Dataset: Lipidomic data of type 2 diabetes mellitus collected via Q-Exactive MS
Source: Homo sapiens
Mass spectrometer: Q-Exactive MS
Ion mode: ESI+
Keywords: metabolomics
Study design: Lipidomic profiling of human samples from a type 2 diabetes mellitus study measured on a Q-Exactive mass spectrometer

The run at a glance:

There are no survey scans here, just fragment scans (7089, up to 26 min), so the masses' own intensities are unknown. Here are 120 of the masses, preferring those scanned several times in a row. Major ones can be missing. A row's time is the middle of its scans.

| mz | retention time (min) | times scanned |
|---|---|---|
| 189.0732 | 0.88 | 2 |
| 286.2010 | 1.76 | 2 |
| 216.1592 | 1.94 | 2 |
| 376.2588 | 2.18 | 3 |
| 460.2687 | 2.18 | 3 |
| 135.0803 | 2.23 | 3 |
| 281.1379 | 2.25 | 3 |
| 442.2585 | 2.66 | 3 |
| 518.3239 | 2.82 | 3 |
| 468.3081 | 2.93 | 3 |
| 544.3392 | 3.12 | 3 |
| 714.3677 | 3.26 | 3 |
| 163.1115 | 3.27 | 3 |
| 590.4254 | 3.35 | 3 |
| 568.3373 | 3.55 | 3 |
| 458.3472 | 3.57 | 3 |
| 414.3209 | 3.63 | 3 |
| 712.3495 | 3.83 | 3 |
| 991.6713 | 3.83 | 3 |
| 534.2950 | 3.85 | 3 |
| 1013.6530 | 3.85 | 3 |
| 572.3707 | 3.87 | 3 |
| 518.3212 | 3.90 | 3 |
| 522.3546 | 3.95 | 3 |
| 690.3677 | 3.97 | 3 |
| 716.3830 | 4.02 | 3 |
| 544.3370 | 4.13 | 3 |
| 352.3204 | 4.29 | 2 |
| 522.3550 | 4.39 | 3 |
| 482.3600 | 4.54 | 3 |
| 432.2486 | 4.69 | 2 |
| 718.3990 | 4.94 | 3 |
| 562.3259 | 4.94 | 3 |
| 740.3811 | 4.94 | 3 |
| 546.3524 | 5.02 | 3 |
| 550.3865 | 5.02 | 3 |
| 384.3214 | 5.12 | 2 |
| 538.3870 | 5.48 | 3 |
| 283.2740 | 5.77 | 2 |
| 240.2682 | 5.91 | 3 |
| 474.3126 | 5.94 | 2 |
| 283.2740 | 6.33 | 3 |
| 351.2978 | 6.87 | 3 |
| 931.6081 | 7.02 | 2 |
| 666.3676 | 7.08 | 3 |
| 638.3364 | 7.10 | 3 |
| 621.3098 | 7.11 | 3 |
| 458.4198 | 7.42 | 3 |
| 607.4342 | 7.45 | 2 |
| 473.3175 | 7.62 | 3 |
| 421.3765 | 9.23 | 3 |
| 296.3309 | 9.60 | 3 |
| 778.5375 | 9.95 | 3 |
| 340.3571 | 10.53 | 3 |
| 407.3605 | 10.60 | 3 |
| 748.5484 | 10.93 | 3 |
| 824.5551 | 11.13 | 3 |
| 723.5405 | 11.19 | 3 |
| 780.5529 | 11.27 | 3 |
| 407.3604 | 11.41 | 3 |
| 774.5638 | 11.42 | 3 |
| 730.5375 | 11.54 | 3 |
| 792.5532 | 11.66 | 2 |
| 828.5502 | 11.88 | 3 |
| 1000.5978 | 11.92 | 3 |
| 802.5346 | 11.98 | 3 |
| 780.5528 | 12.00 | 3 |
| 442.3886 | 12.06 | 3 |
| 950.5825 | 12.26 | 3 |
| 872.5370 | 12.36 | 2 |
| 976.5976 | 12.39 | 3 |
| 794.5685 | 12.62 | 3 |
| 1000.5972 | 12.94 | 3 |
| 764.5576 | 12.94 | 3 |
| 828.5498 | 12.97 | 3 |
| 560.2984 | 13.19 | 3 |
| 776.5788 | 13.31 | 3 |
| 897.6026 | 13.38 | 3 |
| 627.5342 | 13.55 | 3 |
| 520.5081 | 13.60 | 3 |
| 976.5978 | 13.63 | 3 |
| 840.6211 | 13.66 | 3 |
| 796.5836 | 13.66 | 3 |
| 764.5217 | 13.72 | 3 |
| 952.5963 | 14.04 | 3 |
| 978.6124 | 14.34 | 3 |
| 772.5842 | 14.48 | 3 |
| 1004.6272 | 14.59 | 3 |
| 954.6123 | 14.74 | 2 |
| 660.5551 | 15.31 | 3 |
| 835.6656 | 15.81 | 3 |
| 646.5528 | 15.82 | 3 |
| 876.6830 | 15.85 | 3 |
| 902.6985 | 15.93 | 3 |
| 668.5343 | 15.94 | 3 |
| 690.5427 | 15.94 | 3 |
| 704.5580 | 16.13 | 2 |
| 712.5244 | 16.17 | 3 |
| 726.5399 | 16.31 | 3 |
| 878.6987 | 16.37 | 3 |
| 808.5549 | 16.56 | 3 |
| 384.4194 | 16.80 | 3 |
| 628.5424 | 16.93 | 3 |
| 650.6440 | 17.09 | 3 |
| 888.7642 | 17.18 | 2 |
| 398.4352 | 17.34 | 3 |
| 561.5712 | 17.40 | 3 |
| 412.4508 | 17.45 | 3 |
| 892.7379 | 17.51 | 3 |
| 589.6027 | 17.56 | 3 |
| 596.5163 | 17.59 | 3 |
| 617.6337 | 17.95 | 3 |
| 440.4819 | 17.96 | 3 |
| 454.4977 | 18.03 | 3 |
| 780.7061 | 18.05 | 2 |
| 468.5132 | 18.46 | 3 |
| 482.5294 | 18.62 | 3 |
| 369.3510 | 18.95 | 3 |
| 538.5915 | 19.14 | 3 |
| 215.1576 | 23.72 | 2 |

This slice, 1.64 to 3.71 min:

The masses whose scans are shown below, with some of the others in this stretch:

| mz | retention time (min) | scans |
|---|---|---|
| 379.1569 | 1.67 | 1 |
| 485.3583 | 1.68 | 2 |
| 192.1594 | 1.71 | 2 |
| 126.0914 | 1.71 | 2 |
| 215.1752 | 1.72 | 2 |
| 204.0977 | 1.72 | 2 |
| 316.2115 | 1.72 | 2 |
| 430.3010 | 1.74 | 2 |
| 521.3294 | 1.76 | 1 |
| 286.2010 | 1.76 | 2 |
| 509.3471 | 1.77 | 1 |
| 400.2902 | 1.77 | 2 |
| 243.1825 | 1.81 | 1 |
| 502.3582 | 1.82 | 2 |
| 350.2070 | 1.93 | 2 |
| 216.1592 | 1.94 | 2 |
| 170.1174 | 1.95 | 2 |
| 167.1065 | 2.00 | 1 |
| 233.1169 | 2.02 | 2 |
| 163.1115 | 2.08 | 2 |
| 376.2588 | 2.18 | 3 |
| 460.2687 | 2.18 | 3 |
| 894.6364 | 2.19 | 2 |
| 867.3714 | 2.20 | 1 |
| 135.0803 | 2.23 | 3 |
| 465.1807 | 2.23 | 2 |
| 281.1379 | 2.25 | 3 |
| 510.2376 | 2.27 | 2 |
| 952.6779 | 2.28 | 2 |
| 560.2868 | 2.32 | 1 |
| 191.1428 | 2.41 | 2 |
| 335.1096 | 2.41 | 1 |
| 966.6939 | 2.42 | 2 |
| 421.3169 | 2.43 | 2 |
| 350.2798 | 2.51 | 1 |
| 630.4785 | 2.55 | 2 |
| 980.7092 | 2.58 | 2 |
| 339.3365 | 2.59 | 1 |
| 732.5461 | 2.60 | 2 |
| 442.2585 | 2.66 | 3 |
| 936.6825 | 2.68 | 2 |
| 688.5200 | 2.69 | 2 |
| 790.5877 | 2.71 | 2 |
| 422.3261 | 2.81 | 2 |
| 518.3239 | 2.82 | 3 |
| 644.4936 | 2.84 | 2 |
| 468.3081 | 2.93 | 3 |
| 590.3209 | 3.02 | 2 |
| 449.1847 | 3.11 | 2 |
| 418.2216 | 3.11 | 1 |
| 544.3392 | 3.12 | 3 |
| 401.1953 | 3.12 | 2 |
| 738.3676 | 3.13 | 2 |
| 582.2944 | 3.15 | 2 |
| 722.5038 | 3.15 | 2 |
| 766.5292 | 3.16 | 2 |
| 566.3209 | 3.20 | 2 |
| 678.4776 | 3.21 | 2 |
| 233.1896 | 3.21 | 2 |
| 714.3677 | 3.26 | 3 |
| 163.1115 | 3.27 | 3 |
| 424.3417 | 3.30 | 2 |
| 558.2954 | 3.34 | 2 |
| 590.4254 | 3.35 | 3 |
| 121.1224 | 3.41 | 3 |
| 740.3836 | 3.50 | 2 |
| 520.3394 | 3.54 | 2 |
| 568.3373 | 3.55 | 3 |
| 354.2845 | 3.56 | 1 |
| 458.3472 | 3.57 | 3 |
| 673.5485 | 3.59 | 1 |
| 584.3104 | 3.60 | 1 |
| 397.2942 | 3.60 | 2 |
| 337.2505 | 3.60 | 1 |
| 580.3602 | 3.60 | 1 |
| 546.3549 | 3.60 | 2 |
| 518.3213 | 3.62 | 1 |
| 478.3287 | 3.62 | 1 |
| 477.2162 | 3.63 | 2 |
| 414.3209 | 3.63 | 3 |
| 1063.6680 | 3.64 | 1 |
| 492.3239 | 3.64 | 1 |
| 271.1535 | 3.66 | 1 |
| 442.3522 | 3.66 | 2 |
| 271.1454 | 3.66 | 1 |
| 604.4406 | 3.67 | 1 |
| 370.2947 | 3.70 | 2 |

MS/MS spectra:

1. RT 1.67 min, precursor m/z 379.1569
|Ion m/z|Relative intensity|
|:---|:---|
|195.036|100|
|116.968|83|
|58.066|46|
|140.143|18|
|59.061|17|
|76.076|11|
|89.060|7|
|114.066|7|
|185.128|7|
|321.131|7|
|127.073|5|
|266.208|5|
Low-mass fragments fit 114.066 C4H8N3O+, 89.060 C4H9O2+, 76.076 C3H10NO+, 59.061 C2H7N2+. No formula scored well. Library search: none.

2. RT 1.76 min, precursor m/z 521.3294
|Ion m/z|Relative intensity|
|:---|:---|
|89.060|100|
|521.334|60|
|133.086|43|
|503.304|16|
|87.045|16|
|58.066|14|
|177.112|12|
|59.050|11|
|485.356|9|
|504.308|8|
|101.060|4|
Low-mass fragments fit 133.086 C6H13O3+, 89.060 C4H9O2+, 87.045 C4H7O2+, 59.050 C3H7O+. No formula scored well. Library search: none.

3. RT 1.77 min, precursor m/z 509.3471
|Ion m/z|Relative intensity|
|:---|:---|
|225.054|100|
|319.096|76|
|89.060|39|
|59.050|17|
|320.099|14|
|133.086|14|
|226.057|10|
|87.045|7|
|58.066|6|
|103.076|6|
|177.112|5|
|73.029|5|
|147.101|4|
Best ion formula, uncertain: C29H49O7+.

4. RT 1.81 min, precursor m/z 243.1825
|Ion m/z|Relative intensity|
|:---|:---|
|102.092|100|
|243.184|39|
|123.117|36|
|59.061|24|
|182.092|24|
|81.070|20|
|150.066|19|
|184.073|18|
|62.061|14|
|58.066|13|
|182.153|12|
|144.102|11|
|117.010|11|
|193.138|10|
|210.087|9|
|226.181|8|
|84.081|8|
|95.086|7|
Low-mass fragments fit 144.102 C7H14NO2+, 123.117 C9H15+, 102.092 C5H12NO+, 95.086 C7H11+, 84.081 C5H10N+, 81.070 C6H9+, 62.061 C2H8NO+. No formula scored well. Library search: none.

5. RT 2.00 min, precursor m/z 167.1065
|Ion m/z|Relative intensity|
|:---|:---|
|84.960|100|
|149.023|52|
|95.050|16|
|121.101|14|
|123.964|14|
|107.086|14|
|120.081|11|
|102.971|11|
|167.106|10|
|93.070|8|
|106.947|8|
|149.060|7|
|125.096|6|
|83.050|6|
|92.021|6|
Precursor loses CH2O2 to 121.101, C2H4O2 to 107.086. Low-mass fragments fit 125.096 C8H13O+, 121.101 C9H13+, 120.081 C8H10N+, 107.086 C8H11+, 95.050 C6H7O+, 93.070 C7H9+, 83.050 C5H7O+. No formula scored well. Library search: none.

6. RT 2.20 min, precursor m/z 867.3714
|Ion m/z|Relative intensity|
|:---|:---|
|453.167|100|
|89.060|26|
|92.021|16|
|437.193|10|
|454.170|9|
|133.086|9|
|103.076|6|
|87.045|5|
Low-mass fragments fit 133.086 C6H13O3+, 103.076 C5H11O2+, 89.060 C4H9O2+, 87.045 C4H7O2+. No formula scored well. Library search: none.

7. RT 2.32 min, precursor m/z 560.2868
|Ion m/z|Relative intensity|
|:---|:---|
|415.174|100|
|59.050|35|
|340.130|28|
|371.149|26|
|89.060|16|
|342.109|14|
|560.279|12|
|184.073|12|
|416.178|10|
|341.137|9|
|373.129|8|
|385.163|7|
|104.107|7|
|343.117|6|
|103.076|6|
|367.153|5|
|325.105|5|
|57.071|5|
Low-mass fragments fit 104.107 C5H14NO+, 103.076 C5H11O2+, 89.060 C4H9O2+. No formula scored well. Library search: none.

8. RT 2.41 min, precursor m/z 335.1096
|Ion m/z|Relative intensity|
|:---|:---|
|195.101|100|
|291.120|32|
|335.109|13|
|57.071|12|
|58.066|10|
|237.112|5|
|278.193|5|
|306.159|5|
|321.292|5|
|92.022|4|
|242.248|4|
Likely formula C15H20O7 ([M+Na]+, ion C15H20NaO7+). (p = 0.89).
Peak formulas, by exact mass:
- 57.071 = C4H9+
- 195.101 = C11H15O3+
- 237.112 = C13H17O4+ (loss of C2H3NaO3)
- 335.109 = C15H20NaO7+ (precursor)

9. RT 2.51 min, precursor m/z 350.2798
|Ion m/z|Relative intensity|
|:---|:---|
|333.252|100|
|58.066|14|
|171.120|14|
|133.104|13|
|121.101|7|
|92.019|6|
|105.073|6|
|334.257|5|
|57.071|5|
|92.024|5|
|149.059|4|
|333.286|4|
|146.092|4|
Best ion formula, uncertain: C20H36N3O2+.

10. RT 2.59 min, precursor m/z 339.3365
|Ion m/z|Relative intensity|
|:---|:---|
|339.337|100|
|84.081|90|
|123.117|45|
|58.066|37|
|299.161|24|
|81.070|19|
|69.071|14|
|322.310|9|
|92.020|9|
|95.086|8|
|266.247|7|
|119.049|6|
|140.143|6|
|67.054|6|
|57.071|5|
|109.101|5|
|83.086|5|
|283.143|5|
Likely N-(2,2,6,6-tetramethylpiperidin-4-yl)dodecanamide, CCCCCCCCCCCC(=O)NC1CC(C)(C)NC(C)(C)C1 or a close isomer (C21H42N2O, [M+H]+). (p = 0.79). Likely class: Fatty Acyls.
Peak formulas, by exact mass:
- 57.071 = C4H9+
- 58.066 = C3H8N+
- 67.054 = C5H7+
- 69.071 = C5H9+
- 81.070 = C6H9+
- 83.086 = C6H11+
- 84.081 = C5H10N+
- 95.086 = C7H11+
- 109.101 = C8H13+
- 123.117 = C9H15+
- 140.143 = C9H18N+
- 322.310 = C21H40NO+ (loss of NH3)
- 339.337 = C21H43N2O+ (precursor)

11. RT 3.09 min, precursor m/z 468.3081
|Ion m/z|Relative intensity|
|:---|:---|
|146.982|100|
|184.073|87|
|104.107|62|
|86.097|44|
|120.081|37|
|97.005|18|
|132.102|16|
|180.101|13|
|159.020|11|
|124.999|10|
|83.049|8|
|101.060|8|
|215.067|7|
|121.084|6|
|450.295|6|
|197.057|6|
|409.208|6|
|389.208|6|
The ion is C22H47NO7P+. (p = 1.00). Likely class: Glycerophospholipids.
Peak formulas, by exact mass:
- 83.049 = C5H7O+
- 86.097 = C5H12N+
- 97.005 = CH6O3P+
- 101.060 = C5H9O2+
- 104.107 = C5H14NO+
- 120.081 = C8H10N+
- 124.999 = C2H6O4P+
- 132.102 = C6H14NO2+
- 159.020 = C6H8O3P+
- 180.101 = C10H14NO2+
- 184.073 = C5H15NO4P+
- 197.057 = C6H14O5P+

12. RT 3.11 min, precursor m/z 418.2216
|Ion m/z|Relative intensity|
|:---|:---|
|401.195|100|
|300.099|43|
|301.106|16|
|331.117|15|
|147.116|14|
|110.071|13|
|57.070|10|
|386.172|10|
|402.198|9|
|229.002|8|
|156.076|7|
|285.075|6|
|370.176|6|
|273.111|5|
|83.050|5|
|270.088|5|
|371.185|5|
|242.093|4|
[M+NH4]+ of C23H28O6; best candidate, uncertain: Schisandrin B, COc1cc2c(c(OC)c1OC)-c1c(cc3c(c1OC)OCO3)CC(C)C(C)C2.

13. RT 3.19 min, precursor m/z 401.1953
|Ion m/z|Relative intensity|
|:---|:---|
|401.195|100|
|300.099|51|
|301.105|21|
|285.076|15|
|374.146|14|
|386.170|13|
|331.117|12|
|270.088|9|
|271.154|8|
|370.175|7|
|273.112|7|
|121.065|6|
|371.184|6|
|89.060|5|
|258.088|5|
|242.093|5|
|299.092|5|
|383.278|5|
Appears at about the same time as scan 12, and together they fit one molecule, C23H28O6, as [M+NH4]+ there and [M+H]+ here. Schisandrin B, COc1cc2c(c(OC)c1OC)-c1c(cc3c(c1OC)OCO3)CC(C)C(C)C2 or a close isomer (C23H28O6, [M+H]+). (p = 0.91). Likely class: Tannins.
Candidates for C23H28O6 [M+H]+, with the chance of each:
- Schisandrin B, COc1cc2c(c(OC)c1OC)-c1c(cc3c(c1OC)OCO3)CC(C)C(C)C2, p=0.45
- COc1cc2c(c(OC)c1OC)-c1c(cc(OC)c3c1OCO3)CC(C)C(C)C2, p=0.07
- COc1cc2c(c(OC)c1OC)-c1c(cc3c(c1OC)OCO3)C(C)C(C)(C)C2, p=0.05
- something else, p=0.43
Peak formulas, by exact mass:
- 121.065 = C8H9O+
- 258.088 = C15H14O4+•
- 271.154 = C14H23O5+
- 273.112 = C16H17O4+
- 285.076 = C16H13O5+
- 299.092 = C17H15O5+
- 300.099 = C17H16O5+•
- 331.117 = C18H19O6+ (loss of C5H10)
- 401.195 = C23H29O6+ (precursor)

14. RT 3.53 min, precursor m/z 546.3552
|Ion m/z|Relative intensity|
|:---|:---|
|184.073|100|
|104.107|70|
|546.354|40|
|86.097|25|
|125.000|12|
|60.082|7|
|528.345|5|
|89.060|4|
lysophosphatidylcholine; LPC 20:3; C28H52NO7P; [M+H]+.
Peak formulas, by exact mass:
- 60.082 = C3H10N+
- 86.097 = C5H12N+
- 104.107 = C5H14NO+
- 125.000 = C2H6O4P+
- 184.073 = C5H15NO4P+
- 528.345 = C28H51NO6P+ (loss of H2O)
- 546.354 = C28H53NO7P+ (precursor)

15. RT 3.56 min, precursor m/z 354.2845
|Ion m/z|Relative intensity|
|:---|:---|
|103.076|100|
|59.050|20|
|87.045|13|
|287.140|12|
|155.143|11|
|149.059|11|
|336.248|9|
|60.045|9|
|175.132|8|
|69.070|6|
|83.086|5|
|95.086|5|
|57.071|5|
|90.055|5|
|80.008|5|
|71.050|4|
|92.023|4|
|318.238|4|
Best ion formula, uncertain: C17H40NO6+. (p = 0.56).
Peak formulas, by exact mass:
- 57.071 = C4H9+
- 59.050 = C3H7O+
- 69.070 = C5H9+
- 71.050 = C4H7O+
- 83.086 = C6H11+
- 87.045 = C4H7O2+
- 95.086 = C7H11+
- 103.076 = C5H11O2+
- 155.143 = C10H19O+
- 175.132 = C9H19O3+

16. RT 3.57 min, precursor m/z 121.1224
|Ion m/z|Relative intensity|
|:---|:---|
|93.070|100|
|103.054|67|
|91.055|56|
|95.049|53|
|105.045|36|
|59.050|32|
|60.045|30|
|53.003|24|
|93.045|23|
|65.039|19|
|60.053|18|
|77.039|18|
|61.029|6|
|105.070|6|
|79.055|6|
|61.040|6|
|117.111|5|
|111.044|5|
No formula scored well. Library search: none.

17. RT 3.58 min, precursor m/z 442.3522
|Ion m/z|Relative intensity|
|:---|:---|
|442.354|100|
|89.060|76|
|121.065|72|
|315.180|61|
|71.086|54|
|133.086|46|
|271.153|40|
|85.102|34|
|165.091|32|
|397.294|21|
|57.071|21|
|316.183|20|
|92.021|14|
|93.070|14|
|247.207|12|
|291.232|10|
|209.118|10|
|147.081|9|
Likely formula C25H44O5 ([M+NH4]+, ion C25H48NO5+). (p = 0.90).
Peak formulas, by exact mass:
- 57.071 = C4H9+
- 71.086 = C5H11+
- 85.102 = C6H13+
- 93.070 = C7H9+
- 121.065 = C8H9O+
- 147.081 = C10H11O+
- 165.091 = C10H13O2+
- 209.118 = C12H17O3+
- 442.354 = C25H48NO5+ (precursor)

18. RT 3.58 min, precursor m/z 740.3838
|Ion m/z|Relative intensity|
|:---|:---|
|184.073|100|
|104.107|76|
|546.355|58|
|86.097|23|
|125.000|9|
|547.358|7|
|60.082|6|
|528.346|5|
Low-mass fragments fit 104.107 C5H14NO+, 86.097 C5H12N+. No formula scored well. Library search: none.

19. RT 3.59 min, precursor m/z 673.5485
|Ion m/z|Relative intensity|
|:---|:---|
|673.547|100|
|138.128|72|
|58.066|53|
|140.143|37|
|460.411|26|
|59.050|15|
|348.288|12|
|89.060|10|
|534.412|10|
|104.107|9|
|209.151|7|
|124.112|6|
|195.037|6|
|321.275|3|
Low-mass fragments fit 140.143 C9H18N+, 138.128 C9H16N+, 124.112 C8H14N+, 104.107 C5H14NO+, 89.060 C4H9O2+, 59.050 C3H7O+. No formula scored well. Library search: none.

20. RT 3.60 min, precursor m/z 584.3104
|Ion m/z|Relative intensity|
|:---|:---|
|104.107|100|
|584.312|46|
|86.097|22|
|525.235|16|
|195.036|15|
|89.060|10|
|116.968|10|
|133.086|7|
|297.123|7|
Comes out with scan 14, and together they fit one molecule, C28H52NO7P, as [M+H]+ there and [M+K]+ here. Tentatively the lipid LPC 20:3 (C28H52NO7P, [M+K]+). This ion alone may not settle the call. (p = 0.56).
Peak formulas, by exact mass:
- 86.097 = C5H12N+
- 104.107 = C5H14NO+
- 584.312 = C28H52KNO7P+ (precursor)

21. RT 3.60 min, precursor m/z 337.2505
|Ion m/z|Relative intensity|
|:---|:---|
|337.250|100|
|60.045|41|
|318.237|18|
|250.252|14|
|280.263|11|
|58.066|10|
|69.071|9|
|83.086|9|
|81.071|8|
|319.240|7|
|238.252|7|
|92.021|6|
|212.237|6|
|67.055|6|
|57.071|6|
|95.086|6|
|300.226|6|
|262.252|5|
Low-mass fragments fit 95.086 C7H11+, 83.086 C6H11+, 81.071 C6H9+, 67.055 C5H7+, 57.071 C4H9+. No formula scored well. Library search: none.

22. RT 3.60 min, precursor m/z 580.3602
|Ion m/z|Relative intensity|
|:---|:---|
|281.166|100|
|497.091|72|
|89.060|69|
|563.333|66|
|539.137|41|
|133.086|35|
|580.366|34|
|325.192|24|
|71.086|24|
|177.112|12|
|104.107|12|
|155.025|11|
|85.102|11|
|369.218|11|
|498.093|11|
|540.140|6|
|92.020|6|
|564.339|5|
Low-mass fragments fit 133.086 C6H13O3+, 104.107 C5H14NO+, 89.060 C4H9O2+, 85.102 C6H13+, 71.086 C5H11+. No formula scored well. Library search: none.

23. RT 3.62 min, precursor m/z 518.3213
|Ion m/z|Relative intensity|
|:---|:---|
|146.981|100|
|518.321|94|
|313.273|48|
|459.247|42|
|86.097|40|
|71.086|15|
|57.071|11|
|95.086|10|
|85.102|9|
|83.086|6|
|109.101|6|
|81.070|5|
Likely the lipid LPC 16:0 (C24H50NO7P, [M+Na]+). (p = 0.73).
Peak formulas, by exact mass:
- 57.071 = C4H9+
- 71.086 = C5H11+
- 81.070 = C6H9+
- 83.086 = C6H11+
- 85.102 = C6H13+
- 86.097 = C5H12N+
- 95.086 = C7H11+
- 109.101 = C8H13+
- 146.981 = C2H5NaO4P+
- 518.321 = C24H50NNaO7P+ (precursor)

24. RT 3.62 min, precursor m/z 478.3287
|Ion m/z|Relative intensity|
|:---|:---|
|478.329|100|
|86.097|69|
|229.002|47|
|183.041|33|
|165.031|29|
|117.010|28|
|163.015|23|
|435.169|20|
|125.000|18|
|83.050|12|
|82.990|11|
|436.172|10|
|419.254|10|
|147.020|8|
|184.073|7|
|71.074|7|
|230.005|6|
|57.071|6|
Likely the lipid LPC 16:0 (C24H50NO7P, [M+H-H2O]+). (p = 0.71).
Peak formulas, by exact mass:
- 57.071 = C4H9+
- 82.990 = H4O3P+
- 83.050 = C5H7O+
- 86.097 = C5H12N+
- 125.000 = C2H6O4P+
- 147.020 = C5H8O3P+
- 163.015 = C5H8O4P+
- 165.031 = C5H10O4P+
- 183.041 = C5H12O5P+
- 184.073 = C5H15NO4P+
- 478.329 = C24H49NO6P+ (precursor)

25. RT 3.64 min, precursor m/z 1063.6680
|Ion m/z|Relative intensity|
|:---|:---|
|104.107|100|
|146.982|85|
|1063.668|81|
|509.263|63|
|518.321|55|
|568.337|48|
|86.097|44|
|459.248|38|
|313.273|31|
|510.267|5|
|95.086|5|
Low-mass fragments fit 104.107 C5H14NO+, 86.097 C5H12N+. No formula scored well. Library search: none.

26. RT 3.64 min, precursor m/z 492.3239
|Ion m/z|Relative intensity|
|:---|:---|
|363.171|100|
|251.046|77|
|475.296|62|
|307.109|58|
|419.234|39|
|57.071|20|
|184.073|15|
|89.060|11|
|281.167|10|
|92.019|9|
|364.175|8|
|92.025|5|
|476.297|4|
The ion is C28H47NO4P+.

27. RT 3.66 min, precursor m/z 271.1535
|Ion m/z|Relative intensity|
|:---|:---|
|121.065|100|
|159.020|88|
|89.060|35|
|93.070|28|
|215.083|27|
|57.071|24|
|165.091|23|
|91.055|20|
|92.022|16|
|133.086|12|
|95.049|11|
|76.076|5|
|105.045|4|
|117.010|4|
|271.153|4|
[M+H]+ of C14H22O5; best candidate, uncertain: 2-[2-[2-(2-phenoxyethoxy)ethoxy]ethoxy]ethanol, OCCOCCOCCOCCOc1ccccc1. (p = 0.69). Likely class: Phenol ethers.
Candidates for C14H22O5 [M+H]+, with the chance of each:
- 2-[2-[2-(2-phenoxyethoxy)ethoxy]ethoxy]ethanol, OCCOCCOCCOCCOc1ccccc1, p=0.69
- something else, p=0.31
Peak formulas, by exact mass:
- 57.071 = C4H9+
- 89.060 = C4H9O2+
- 91.055 = C7H7+
- 93.070 = C7H9+
- 95.049 = C6H7O+
- 121.065 = C8H9O+
- 133.086 = C6H13O3+
- 165.091 = C10H13O2+
- 271.153 = C14H23O5+ (precursor)

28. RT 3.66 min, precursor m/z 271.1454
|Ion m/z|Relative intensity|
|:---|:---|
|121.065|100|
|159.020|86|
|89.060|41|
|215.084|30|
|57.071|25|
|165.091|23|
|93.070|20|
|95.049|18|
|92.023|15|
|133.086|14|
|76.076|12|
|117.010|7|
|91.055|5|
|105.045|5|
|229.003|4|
Likely formula C14H23O3P ([M+H]+, ion C14H24O3P+).

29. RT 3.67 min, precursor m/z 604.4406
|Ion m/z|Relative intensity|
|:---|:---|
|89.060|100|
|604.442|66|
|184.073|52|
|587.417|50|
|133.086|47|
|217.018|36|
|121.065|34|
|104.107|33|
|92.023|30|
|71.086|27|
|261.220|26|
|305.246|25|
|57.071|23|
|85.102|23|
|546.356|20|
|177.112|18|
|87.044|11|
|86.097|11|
Precursor loses NH3 to 587.417. Low-mass fragments fit 133.086 C6H13O3+, 121.065 C8H9O+, 104.107 C5H14NO+, 89.060 C4H9O2+, 87.044 C4H7O2+, 86.097 C5H12N+, 85.102 C6H13+, 71.086 C5H11+. No formula scored well. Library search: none.

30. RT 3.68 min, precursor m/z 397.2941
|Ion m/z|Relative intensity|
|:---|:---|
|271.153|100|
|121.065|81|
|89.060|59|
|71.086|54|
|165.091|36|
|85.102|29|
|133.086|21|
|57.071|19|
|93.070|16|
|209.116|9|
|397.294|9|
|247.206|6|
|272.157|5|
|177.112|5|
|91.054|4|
The ion is C23H41O5+. (p = 1.00). Likely class: Phenol ethers.
Peak formulas, by exact mass:
- 57.071 = C4H9+
- 71.086 = C5H11+
- 85.102 = C6H13+
- 91.054 = C7H7+
- 93.070 = C7H9+
- 121.065 = C8H9O+
- 165.091 = C10H13O2+
- 247.206 = C17H27O+
- 397.294 = C23H41O5+ (precursor)

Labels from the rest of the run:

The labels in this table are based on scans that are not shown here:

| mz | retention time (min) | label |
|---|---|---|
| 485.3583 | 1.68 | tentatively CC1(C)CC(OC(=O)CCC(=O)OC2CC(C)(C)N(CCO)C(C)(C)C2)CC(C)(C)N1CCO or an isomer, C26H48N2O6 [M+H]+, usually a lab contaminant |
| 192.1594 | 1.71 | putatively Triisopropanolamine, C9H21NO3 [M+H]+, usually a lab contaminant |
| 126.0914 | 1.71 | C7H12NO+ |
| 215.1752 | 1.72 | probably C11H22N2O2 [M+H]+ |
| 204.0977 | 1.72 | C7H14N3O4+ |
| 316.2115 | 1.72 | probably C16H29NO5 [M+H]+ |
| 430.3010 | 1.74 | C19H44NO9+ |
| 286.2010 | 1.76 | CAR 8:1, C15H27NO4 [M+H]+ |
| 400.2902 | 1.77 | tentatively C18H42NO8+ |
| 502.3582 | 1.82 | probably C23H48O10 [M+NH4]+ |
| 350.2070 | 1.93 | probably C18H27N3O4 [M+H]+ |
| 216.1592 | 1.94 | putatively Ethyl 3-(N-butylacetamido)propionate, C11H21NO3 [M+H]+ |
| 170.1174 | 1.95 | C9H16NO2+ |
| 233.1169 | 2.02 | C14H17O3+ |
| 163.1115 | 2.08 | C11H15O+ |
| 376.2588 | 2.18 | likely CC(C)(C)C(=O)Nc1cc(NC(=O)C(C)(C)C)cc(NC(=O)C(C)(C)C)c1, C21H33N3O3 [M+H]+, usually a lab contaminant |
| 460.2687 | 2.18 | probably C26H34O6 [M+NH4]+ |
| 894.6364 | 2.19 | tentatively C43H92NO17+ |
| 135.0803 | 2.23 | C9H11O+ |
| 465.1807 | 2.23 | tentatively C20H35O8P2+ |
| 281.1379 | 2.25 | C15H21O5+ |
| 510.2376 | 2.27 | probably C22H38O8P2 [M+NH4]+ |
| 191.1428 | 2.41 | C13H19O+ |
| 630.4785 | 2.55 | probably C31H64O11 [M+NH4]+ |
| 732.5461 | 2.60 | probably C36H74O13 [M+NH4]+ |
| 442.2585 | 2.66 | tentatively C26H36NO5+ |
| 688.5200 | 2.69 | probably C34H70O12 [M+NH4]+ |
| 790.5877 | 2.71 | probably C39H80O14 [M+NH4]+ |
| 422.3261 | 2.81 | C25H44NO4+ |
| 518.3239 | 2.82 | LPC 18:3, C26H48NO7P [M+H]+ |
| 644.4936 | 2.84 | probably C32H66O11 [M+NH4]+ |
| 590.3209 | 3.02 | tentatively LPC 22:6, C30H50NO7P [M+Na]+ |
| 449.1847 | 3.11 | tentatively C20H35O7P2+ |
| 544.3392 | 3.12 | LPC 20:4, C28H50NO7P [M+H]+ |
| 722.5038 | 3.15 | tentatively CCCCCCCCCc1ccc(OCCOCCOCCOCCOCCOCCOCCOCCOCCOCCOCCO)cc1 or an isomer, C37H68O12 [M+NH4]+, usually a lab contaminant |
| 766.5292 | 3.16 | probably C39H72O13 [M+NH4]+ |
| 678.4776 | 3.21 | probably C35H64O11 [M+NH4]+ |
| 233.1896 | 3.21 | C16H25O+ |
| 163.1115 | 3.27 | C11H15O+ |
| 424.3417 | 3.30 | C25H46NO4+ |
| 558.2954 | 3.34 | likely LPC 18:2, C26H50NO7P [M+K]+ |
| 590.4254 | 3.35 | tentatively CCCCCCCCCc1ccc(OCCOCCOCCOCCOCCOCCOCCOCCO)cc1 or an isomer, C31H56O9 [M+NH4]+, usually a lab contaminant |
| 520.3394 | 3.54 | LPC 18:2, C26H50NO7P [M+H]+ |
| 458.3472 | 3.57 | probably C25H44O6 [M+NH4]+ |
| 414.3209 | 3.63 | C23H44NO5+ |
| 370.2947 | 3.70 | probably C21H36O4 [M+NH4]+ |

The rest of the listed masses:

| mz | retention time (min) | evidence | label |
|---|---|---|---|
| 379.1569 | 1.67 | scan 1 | unknown |
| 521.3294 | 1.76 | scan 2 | unknown |
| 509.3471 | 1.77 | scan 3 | tentatively C29H49O7+ |
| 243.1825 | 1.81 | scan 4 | unknown |
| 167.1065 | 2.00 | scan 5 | unknown |
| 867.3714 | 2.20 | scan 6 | unknown |
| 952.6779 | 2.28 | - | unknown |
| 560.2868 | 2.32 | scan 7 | unknown |
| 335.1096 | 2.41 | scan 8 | probably C15H20O7 [M+Na]+ |
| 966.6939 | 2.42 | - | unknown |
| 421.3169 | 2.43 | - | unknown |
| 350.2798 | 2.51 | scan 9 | tentatively C20H36N3O2+ |
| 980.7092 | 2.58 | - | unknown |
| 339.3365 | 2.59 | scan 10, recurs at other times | likely N-(2,2,6,6-tetramethylpiperidin-4-yl)dodecanamide or an isomer, C21H42N2O [M+H]+ (perhaps background, or a peak's tail) |
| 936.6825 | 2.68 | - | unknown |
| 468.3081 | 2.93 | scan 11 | C22H47NO7P+ |
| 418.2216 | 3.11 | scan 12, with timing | probably [M+NH4]+ of the molecule that gives 401.1953 (Schisandrin B or an isomer) |
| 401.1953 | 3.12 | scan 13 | Schisandrin B or an isomer, C23H28O6 [M+H]+ |
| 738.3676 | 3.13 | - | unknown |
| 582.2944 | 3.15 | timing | probably [M+K]+ of the molecule that gives 544.3392 (LPC 20:4) |
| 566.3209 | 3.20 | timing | probably [M+Na]+ of the molecule that gives 544.3392 (LPC 20:4) |
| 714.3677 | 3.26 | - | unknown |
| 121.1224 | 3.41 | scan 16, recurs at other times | unknown (perhaps background, or a peak's tail) |
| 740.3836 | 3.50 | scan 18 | unknown |
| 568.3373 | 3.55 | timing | probably [M+Na]+ of the molecule that gives 546.3549 (LPC 20:3) |
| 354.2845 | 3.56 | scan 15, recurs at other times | tentatively C17H40NO6+ (perhaps background, or a peak's tail) |
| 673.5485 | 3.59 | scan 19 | unknown |
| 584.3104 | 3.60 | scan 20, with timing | probably [M+K]+ of the molecule that gives 546.3549 (LPC 20:3) |
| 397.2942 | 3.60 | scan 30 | C23H41O5+ |
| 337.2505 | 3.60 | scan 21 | unknown |
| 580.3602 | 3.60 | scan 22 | unknown |
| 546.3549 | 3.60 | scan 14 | LPC 20:3, C28H52NO7P [M+H]+ |
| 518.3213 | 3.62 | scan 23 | likely LPC 16:0, C24H50NO7P [M+Na]+ |
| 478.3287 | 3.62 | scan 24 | likely LPC 16:0, C24H50NO7P [M+H-H2O]+ |
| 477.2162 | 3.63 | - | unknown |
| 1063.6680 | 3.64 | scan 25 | unknown |
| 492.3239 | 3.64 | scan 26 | probably C28H47NO4P+ |
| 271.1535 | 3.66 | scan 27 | tentatively 2-[2-[2-(2-phenoxyethoxy)ethoxy]ethoxy]ethanol, C14H22O5 [M+H]+, usually a lab contaminant |
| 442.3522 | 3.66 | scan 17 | probably C25H44O5 [M+NH4]+ |
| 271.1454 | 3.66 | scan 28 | probably C14H23O3P [M+H]+ |
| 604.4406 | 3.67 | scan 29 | unknown |

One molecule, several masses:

- At 3.12 min, 3 masses probably come from one molecule, LPC 20:4 (C28H50NO7P): 544.3392 [M+H]+, 566.3209 [M+Na]+ and 582.2944 [M+K]+.
- At 3.12 min, 2 masses probably come from one molecule, Schisandrin B or an isomer (C23H28O6): 401.1953 [M+H]+ and 418.2216 [M+NH4]+.
- At 3.60 min, 3 masses probably come from one molecule, LPC 20:3 (C28H52NO7P): 546.3549 [M+H]+, 568.3373 [M+Na]+ and 584.3104 [M+K]+.